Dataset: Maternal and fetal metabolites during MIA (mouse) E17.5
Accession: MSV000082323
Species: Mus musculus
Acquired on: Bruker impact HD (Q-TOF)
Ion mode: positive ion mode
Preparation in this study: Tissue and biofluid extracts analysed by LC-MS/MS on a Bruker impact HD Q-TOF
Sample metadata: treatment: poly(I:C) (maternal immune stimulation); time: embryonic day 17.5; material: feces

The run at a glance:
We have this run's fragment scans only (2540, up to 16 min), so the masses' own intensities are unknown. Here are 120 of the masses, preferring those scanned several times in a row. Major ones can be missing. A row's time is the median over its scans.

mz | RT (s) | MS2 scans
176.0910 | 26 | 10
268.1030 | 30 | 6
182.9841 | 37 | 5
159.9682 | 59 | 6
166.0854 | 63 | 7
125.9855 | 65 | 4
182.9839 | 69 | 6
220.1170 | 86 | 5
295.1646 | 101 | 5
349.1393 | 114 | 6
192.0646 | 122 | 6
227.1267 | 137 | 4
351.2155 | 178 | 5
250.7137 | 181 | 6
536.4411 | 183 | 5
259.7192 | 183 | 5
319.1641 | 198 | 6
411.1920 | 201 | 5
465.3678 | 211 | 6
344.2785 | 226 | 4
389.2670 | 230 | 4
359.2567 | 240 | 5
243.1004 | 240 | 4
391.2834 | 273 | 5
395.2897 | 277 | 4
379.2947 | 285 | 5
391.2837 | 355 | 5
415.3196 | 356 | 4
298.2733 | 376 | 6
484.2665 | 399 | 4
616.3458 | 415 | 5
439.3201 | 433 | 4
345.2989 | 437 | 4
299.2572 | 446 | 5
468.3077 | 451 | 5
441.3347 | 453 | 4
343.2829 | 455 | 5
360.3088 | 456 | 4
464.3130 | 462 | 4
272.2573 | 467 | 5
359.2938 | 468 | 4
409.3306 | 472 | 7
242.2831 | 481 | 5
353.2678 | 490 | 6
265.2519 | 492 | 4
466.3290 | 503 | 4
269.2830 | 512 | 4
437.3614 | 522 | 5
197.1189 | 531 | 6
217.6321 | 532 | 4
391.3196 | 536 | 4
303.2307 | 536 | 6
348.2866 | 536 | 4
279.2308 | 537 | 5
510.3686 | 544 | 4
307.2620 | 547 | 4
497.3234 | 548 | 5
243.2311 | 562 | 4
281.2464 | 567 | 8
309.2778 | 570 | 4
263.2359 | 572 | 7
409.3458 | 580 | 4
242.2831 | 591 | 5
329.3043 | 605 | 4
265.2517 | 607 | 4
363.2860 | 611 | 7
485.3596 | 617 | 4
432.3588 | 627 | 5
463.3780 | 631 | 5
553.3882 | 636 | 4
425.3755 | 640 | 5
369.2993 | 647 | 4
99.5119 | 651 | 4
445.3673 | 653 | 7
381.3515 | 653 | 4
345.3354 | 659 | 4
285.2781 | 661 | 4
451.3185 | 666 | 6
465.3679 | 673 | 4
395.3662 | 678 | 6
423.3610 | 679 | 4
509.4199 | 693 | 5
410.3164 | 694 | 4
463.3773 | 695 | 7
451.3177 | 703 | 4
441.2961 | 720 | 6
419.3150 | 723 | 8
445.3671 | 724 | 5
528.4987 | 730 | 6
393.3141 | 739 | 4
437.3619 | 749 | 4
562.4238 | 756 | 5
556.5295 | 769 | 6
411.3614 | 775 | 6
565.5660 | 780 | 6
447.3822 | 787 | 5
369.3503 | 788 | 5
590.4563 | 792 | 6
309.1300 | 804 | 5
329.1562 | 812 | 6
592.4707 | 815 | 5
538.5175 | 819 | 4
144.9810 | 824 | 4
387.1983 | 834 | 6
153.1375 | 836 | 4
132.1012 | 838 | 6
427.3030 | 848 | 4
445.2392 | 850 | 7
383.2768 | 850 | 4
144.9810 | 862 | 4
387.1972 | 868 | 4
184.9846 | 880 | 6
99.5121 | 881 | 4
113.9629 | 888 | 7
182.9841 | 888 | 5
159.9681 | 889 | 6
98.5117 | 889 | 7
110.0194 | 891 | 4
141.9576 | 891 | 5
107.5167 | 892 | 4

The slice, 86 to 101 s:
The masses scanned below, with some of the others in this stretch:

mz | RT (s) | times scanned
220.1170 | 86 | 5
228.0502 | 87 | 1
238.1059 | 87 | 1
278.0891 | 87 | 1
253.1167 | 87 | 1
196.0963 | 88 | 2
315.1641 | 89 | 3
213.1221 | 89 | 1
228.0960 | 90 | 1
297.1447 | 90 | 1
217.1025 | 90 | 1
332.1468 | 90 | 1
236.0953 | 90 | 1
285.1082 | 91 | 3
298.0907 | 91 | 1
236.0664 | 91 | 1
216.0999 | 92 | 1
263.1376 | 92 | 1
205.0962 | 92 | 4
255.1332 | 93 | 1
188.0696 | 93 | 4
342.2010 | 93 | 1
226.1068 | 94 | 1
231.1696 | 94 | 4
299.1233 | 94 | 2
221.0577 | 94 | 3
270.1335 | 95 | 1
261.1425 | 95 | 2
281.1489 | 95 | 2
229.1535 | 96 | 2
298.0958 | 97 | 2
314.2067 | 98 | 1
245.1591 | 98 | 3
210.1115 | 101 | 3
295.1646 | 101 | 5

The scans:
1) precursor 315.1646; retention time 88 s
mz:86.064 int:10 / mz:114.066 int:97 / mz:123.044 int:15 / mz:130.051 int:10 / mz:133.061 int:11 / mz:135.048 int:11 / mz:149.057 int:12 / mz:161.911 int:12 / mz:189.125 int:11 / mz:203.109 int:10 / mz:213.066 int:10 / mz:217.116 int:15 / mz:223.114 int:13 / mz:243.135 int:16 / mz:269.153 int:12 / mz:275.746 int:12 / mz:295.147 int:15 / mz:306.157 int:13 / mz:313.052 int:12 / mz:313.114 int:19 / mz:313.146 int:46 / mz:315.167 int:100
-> By mass alone: 123.044 C7H7O2+. No confident formula. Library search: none.

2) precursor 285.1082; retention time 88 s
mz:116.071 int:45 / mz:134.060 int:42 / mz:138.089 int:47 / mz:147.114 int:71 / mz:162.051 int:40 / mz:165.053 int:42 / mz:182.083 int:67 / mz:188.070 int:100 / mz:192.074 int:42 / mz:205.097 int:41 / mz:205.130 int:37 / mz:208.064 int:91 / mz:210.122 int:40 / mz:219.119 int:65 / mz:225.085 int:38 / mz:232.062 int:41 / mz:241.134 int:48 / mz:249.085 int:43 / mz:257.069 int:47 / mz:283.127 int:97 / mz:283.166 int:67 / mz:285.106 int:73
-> Best ion formula, uncertain: C12H17N2O6+. This scan alone may not settle the call.

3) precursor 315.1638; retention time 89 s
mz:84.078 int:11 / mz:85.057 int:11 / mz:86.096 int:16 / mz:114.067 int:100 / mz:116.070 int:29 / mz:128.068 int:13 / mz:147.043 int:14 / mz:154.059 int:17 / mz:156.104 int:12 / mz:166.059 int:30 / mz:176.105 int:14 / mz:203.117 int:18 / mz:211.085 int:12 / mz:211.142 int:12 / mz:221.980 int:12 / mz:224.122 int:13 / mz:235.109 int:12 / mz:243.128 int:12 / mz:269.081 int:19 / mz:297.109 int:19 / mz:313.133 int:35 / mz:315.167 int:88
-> By mass alone: 116.070 C5H10NO2+, 86.096 C5H12N+. No confident formula. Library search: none.

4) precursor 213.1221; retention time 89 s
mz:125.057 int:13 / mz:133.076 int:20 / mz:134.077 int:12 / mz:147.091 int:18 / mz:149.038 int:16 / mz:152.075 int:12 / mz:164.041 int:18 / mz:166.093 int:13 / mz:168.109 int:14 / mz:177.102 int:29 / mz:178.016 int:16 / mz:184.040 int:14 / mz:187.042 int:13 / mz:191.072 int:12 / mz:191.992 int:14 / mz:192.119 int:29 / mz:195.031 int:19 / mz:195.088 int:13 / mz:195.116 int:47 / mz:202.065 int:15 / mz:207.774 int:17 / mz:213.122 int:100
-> Best ion formula, uncertain: C10H17N2O3+. This ion alone may not settle the call. Much of the strong signal is not assigned to this ion.

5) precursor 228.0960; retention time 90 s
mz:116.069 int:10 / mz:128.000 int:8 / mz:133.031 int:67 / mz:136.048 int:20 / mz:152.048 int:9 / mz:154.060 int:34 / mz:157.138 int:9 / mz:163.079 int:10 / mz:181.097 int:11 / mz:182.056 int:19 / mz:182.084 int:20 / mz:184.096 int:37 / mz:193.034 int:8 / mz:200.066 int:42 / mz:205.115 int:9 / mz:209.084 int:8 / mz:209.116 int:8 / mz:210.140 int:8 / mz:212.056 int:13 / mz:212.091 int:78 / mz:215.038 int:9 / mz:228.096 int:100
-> By mass alone: 154.060 C6H8N3O2+, 116.069 C5H10NO2+. No confident formula. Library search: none.

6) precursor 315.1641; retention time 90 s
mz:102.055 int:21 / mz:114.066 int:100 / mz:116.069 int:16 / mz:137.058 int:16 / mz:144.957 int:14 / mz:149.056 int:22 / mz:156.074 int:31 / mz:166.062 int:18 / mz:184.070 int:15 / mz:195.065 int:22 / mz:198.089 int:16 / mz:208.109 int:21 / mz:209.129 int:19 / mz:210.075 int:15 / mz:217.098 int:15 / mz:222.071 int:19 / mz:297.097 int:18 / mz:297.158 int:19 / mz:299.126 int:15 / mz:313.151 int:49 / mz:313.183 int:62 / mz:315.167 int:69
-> By mass alone: 116.069 C5H10NO2+, 102.055 C4H8NO2+. No confident formula. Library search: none.

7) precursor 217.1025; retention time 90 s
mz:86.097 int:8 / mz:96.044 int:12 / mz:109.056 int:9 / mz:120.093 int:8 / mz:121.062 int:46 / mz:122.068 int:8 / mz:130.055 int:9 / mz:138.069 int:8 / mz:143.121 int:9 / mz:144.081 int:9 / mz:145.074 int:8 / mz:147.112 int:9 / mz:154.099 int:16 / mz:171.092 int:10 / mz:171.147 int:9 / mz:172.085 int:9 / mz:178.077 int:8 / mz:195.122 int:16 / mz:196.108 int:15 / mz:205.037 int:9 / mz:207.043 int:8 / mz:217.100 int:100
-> By mass alone: 86.097 C5H12N+. No confident formula. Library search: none.

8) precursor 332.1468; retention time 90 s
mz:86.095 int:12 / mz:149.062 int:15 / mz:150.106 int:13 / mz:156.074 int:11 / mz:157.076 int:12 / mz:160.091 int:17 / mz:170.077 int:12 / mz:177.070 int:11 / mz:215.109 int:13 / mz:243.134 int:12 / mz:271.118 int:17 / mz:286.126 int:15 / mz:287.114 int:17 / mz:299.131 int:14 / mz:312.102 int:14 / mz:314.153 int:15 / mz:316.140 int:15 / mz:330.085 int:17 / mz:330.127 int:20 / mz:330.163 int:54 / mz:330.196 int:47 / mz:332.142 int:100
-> By mass alone: 86.095 C5H12N+. No confident formula. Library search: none.

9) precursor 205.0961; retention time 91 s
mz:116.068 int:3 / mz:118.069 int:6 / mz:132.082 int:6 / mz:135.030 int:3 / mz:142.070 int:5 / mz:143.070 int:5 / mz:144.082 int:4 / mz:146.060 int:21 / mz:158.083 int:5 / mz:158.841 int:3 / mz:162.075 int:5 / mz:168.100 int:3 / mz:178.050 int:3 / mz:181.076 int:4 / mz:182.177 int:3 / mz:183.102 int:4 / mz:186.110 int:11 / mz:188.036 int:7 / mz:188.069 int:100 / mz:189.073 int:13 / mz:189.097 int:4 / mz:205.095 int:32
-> C11H13N2O2+; most likely C11H12N2O2 as [M+H]+. No structure assigned.
Structure candidates for C11H12N2O2 [M+H]+, most likely first:
  2-(1H-indol-3-ylmethylamino)acetic acid, O=C(O)CNCc1c[nH]c2ccccc12: 14%
  Tryptophan, NC(Cc1c[nH]c2ccccc12)C(=O)O: 12%
  not listed: 74%
Peaks:
  m/z 146.060 C9H8NO+ loss of C2H5NO
  m/z 188.069 C11H10NO2+ loss of NH3
  m/z 205.095 precursor

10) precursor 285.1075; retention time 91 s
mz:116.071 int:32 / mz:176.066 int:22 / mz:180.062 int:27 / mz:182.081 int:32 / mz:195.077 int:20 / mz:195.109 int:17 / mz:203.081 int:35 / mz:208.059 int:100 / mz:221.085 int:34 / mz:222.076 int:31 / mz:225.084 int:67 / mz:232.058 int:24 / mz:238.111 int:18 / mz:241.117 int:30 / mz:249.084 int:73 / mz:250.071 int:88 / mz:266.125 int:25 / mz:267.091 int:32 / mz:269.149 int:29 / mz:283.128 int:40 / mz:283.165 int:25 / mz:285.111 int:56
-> Losses from the precursor: H2O + NH3 to 250.071, CO2 to 241.117. By mass alone: 116.071 C5H10NO2+. Candidate ion formulas, none certain: C12H17N2O6+, score 0.29. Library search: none.

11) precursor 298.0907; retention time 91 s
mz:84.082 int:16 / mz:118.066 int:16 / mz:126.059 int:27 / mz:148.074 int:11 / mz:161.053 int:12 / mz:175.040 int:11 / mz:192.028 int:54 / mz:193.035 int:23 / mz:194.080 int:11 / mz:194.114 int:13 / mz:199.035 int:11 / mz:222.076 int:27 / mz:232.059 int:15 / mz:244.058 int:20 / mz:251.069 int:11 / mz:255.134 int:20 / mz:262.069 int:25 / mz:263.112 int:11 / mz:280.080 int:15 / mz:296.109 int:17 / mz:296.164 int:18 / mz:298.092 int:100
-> Losses from the precursor: H2O to 280.080, 2 H2O to 262.069, 3 H2O to 244.058. No confident formula. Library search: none.

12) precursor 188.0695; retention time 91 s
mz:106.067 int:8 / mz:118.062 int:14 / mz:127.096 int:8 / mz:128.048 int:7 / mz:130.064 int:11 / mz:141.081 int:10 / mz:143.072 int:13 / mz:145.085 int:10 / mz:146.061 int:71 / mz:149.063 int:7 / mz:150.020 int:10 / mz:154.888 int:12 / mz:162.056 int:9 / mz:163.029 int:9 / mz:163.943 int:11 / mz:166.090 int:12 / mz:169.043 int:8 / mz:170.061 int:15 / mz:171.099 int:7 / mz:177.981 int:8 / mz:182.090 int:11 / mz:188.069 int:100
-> Appears at about the same time as scan 9, and together they fit one molecule, C11H12N2O2, as [M+H]+ there and [M+H-NH3]+ here. The ion is then C11H10NO2+.

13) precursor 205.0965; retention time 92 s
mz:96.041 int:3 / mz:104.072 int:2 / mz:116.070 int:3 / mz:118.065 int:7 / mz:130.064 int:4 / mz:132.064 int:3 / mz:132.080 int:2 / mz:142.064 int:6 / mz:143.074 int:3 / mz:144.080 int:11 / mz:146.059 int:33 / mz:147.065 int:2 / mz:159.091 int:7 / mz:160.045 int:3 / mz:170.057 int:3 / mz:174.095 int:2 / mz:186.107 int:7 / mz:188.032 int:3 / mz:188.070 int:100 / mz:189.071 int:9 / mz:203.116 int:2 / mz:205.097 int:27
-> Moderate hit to Tryptophan, NC(Cc1c[nH]c2ccccc12)C(=O)O; C11H12N2O2 as [M+H]+. The formula is firmer than the structure. Could also be O=C(O)CNCc1c[nH]c2ccccc12.
Peaks:
  m/z 118.065 C8H8N+ loss of C3H5NO2
  m/z 130.064 C9H8N+ loss of C2H5NO2
  m/z 132.080 C9H10N+ loss of C2H3NO2
  m/z 142.064 C10H8N+ loss of CH5NO2
  m/z 144.080 C10H10N+ loss of CH3NO2
  m/z 146.059 C9H8NO+ loss of C2H5NO
  m/z 159.091 C10H11N2+ loss of CH2O2
  m/z 188.070 C11H10NO2+ loss of NH3
  m/z 205.097 precursor

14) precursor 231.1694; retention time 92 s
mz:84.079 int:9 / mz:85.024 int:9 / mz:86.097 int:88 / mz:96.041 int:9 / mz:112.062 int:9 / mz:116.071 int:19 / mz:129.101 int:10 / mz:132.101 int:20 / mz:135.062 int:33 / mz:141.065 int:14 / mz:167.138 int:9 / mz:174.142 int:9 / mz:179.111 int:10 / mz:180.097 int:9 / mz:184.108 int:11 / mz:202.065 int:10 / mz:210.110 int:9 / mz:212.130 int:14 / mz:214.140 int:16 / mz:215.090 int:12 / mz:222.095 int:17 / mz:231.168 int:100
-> C11H23N2O3+; most likely C11H22N2O3 as [M+H]+. No structure assigned.

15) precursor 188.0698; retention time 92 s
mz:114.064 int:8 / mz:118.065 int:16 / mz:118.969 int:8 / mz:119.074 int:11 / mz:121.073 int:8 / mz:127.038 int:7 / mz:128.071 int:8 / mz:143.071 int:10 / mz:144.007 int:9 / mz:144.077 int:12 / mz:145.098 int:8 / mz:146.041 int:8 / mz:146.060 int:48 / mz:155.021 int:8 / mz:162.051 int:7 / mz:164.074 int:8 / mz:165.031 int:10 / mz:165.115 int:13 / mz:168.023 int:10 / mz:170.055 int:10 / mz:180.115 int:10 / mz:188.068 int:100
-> Elutes with scan 13, and the two masses fit one molecule, C11H12N2O2, as [M+H]+ there and [M+H-NH3]+ here. The ion is then C11H10NO2+.

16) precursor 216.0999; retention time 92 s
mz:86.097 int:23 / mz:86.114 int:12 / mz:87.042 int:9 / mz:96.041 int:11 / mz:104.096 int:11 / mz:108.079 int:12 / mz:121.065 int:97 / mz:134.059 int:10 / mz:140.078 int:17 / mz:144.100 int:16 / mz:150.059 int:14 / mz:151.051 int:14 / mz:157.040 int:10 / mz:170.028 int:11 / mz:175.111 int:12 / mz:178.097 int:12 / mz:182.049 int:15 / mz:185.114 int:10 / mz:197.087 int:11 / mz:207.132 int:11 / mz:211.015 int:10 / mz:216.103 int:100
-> By mass alone: 121.065 C8H9O+, 86.097 C5H12N+. Candidate ion formulas, none certain: C13H14NO2+, score 0.40. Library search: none.

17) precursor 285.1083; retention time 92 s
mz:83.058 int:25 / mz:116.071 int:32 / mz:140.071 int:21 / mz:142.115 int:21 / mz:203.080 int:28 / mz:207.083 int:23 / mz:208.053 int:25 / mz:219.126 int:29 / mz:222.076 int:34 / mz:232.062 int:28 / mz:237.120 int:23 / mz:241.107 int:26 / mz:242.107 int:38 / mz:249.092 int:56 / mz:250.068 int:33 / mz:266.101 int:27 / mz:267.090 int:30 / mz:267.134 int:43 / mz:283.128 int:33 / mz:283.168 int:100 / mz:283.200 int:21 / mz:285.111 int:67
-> Best ion formula, uncertain: C12H17N2O6+. This scan alone may not settle the call.

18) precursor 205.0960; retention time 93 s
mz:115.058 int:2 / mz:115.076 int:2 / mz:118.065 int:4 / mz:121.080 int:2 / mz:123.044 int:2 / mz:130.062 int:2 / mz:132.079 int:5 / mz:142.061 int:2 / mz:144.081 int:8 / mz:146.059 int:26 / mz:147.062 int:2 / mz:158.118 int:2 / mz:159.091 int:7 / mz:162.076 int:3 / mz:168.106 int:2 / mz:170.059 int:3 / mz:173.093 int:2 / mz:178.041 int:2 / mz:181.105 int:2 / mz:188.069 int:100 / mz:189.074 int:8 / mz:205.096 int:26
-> [M+H]+ of C11H12N2O2. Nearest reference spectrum Tryptophan, c12ccccc1c(CC(N)C(=O)O)c[nH]2; the fit is partial, so an isomer is as likely. The spectrum does not separate it from O=C(O)CNCc1c[nH]c2ccccc12.
Peaks:
  m/z 118.065 C8H8N+ loss of C3H5NO2
  m/z 132.079 C9H10N+ loss of C2H3NO2
  m/z 144.081 C10H10N+ loss of CH3NO2
  m/z 146.059 C9H8NO+ loss of C2H5NO
  m/z 159.091 C10H11N2+ loss of CH2O2
  m/z 170.059 C11H8NO+ loss of H2O + NH3
  m/z 188.069 C11H10NO2+ loss of NH3
  m/z 205.096 precursor

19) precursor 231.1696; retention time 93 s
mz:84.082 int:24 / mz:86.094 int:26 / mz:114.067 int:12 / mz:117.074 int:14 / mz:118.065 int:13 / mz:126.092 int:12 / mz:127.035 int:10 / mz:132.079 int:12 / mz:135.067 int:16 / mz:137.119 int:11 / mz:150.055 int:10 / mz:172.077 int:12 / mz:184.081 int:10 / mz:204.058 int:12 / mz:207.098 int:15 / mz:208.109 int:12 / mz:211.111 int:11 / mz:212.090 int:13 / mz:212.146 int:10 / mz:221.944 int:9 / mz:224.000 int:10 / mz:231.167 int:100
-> The ion is C11H23N2O3+. This scan alone may not settle the call.

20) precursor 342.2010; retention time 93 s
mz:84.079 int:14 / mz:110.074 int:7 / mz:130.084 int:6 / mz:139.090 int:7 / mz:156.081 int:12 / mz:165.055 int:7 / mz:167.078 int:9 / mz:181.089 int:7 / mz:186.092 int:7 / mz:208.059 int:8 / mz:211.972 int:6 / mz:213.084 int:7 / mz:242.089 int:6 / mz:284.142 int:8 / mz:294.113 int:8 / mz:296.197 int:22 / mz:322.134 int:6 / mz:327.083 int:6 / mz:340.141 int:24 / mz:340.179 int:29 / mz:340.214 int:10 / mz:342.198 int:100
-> Losses from the precursor: CH2O2 to 296.197. By mass alone: 156.081 C11H10N+, 84.079 C5H10N+. No confident formula. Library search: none.

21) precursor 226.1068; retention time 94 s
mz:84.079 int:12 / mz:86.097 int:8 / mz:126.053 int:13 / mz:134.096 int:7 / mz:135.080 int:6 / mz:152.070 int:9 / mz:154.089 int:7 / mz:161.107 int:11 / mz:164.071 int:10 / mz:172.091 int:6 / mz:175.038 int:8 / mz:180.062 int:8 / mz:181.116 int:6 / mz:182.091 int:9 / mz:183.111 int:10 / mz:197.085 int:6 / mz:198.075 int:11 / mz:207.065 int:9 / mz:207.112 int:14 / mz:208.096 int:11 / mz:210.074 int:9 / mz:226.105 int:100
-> Best ion formula, uncertain: C11H16NO4+. The call may need more than this one scan.

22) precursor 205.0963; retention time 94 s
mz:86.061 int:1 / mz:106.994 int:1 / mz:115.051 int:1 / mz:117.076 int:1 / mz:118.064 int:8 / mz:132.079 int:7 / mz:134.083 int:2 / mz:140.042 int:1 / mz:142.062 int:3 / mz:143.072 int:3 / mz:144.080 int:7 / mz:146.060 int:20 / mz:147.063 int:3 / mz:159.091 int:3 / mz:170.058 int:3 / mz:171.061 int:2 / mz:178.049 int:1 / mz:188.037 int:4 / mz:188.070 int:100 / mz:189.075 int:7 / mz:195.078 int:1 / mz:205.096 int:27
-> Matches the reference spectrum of Tryptophan. Formula C11H12N2O2, ion [M+H]+, structure NC(Cc1c[nH]c2ccccc12)C(=O)O. Could also be O=C(O)CNCc1c[nH]c2ccccc12.
Peaks:
  m/z 118.064 C8H8N+ loss of C3H5NO2
  m/z 132.079 C9H10N+ loss of C2H3NO2
  m/z 144.080 C10H10N+ loss of CH3NO2
  m/z 146.060 C9H8NO+ loss of C2H5NO
  m/z 159.091 C10H11N2+ loss of CH2O2
  m/z 170.058 C11H8NO+ loss of H2O + NH3
  m/z 188.070 C11H10NO2+ loss of NH3
  m/z 205.096 precursor

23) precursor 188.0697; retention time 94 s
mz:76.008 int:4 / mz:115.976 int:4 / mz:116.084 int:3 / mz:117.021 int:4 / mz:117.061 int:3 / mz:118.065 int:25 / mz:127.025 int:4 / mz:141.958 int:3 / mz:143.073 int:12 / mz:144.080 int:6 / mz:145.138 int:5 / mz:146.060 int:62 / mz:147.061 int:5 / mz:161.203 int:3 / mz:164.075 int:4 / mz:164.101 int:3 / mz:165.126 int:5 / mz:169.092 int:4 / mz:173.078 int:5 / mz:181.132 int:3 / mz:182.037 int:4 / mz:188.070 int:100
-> Comes out with scan 22, and together they fit one molecule, C11H12N2O2, as [M+H]+ there and [M+H-NH3]+ here. So this ion is probably C11H10NO2+.
Peaks:
  m/z 118.065 C8H8N+ loss of C3H2O2
  m/z 143.073 C10H9N+•
  m/z 144.080 C10H10N+ loss of CO2
  m/z 146.060 C9H8NO+ loss of C2H2O
  m/z 188.070 precursor

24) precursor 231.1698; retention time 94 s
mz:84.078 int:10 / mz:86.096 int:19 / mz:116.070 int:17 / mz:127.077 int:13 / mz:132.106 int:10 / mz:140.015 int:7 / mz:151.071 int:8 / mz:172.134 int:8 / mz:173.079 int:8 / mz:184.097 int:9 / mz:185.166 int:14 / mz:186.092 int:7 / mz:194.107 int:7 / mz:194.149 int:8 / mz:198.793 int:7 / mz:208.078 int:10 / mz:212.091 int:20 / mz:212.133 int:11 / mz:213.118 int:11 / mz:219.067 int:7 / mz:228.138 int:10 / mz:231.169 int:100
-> Best ion formula, uncertain: C11H23N2O3+.

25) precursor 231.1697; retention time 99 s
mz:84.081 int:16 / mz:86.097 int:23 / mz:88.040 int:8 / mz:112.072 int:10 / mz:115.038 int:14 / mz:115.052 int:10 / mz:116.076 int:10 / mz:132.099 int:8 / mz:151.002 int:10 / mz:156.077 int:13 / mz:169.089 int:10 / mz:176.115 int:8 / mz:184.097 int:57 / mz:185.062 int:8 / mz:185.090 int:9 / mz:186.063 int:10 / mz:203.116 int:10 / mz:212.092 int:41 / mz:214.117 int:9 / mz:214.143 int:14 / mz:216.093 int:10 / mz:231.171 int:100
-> The ion is C11H23N2O3+. This scan alone may not settle the call.

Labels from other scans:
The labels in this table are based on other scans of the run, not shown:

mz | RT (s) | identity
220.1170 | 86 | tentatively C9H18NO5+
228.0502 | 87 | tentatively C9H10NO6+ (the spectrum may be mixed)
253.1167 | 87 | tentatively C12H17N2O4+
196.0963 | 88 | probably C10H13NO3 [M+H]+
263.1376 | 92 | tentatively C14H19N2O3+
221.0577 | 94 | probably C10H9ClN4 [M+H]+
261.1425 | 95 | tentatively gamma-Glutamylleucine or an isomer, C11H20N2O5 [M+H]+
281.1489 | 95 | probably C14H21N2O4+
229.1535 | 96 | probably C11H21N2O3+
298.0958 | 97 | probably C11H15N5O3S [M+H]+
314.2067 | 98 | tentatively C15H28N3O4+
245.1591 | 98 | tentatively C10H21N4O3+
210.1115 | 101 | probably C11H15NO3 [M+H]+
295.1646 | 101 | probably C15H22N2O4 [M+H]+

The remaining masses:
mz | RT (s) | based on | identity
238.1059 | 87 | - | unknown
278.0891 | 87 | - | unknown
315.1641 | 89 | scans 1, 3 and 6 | unknown
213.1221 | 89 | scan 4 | tentatively C10H17N2O3+ (the spectrum may be mixed)
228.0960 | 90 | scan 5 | unknown
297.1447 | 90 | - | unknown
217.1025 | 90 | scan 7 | unknown
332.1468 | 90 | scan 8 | unknown
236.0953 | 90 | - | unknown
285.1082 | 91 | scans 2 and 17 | tentatively C12H17N2O6+
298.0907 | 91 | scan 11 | unknown
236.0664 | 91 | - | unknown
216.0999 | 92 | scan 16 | unknown
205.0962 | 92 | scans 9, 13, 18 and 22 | putatively Tryptophan or an isomer, C11H12N2O2 [M+H]+
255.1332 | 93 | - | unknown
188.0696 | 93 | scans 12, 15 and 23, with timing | probably [M+H-NH3]+ of the molecule that gives 205.0962 (putatively Tryptophan or an isomer)
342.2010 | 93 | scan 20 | unknown
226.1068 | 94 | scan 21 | tentatively C11H16NO4+
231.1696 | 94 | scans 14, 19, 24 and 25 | probably C11H22N2O3 [M+H]+
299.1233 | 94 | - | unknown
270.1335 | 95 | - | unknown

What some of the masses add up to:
- At 92 s, 2 masses probably come from one molecule, putatively Tryptophan or an isomer (C11H12N2O2): 205.0962 [M+H]+ and 188.0696 [M+H-NH3]+.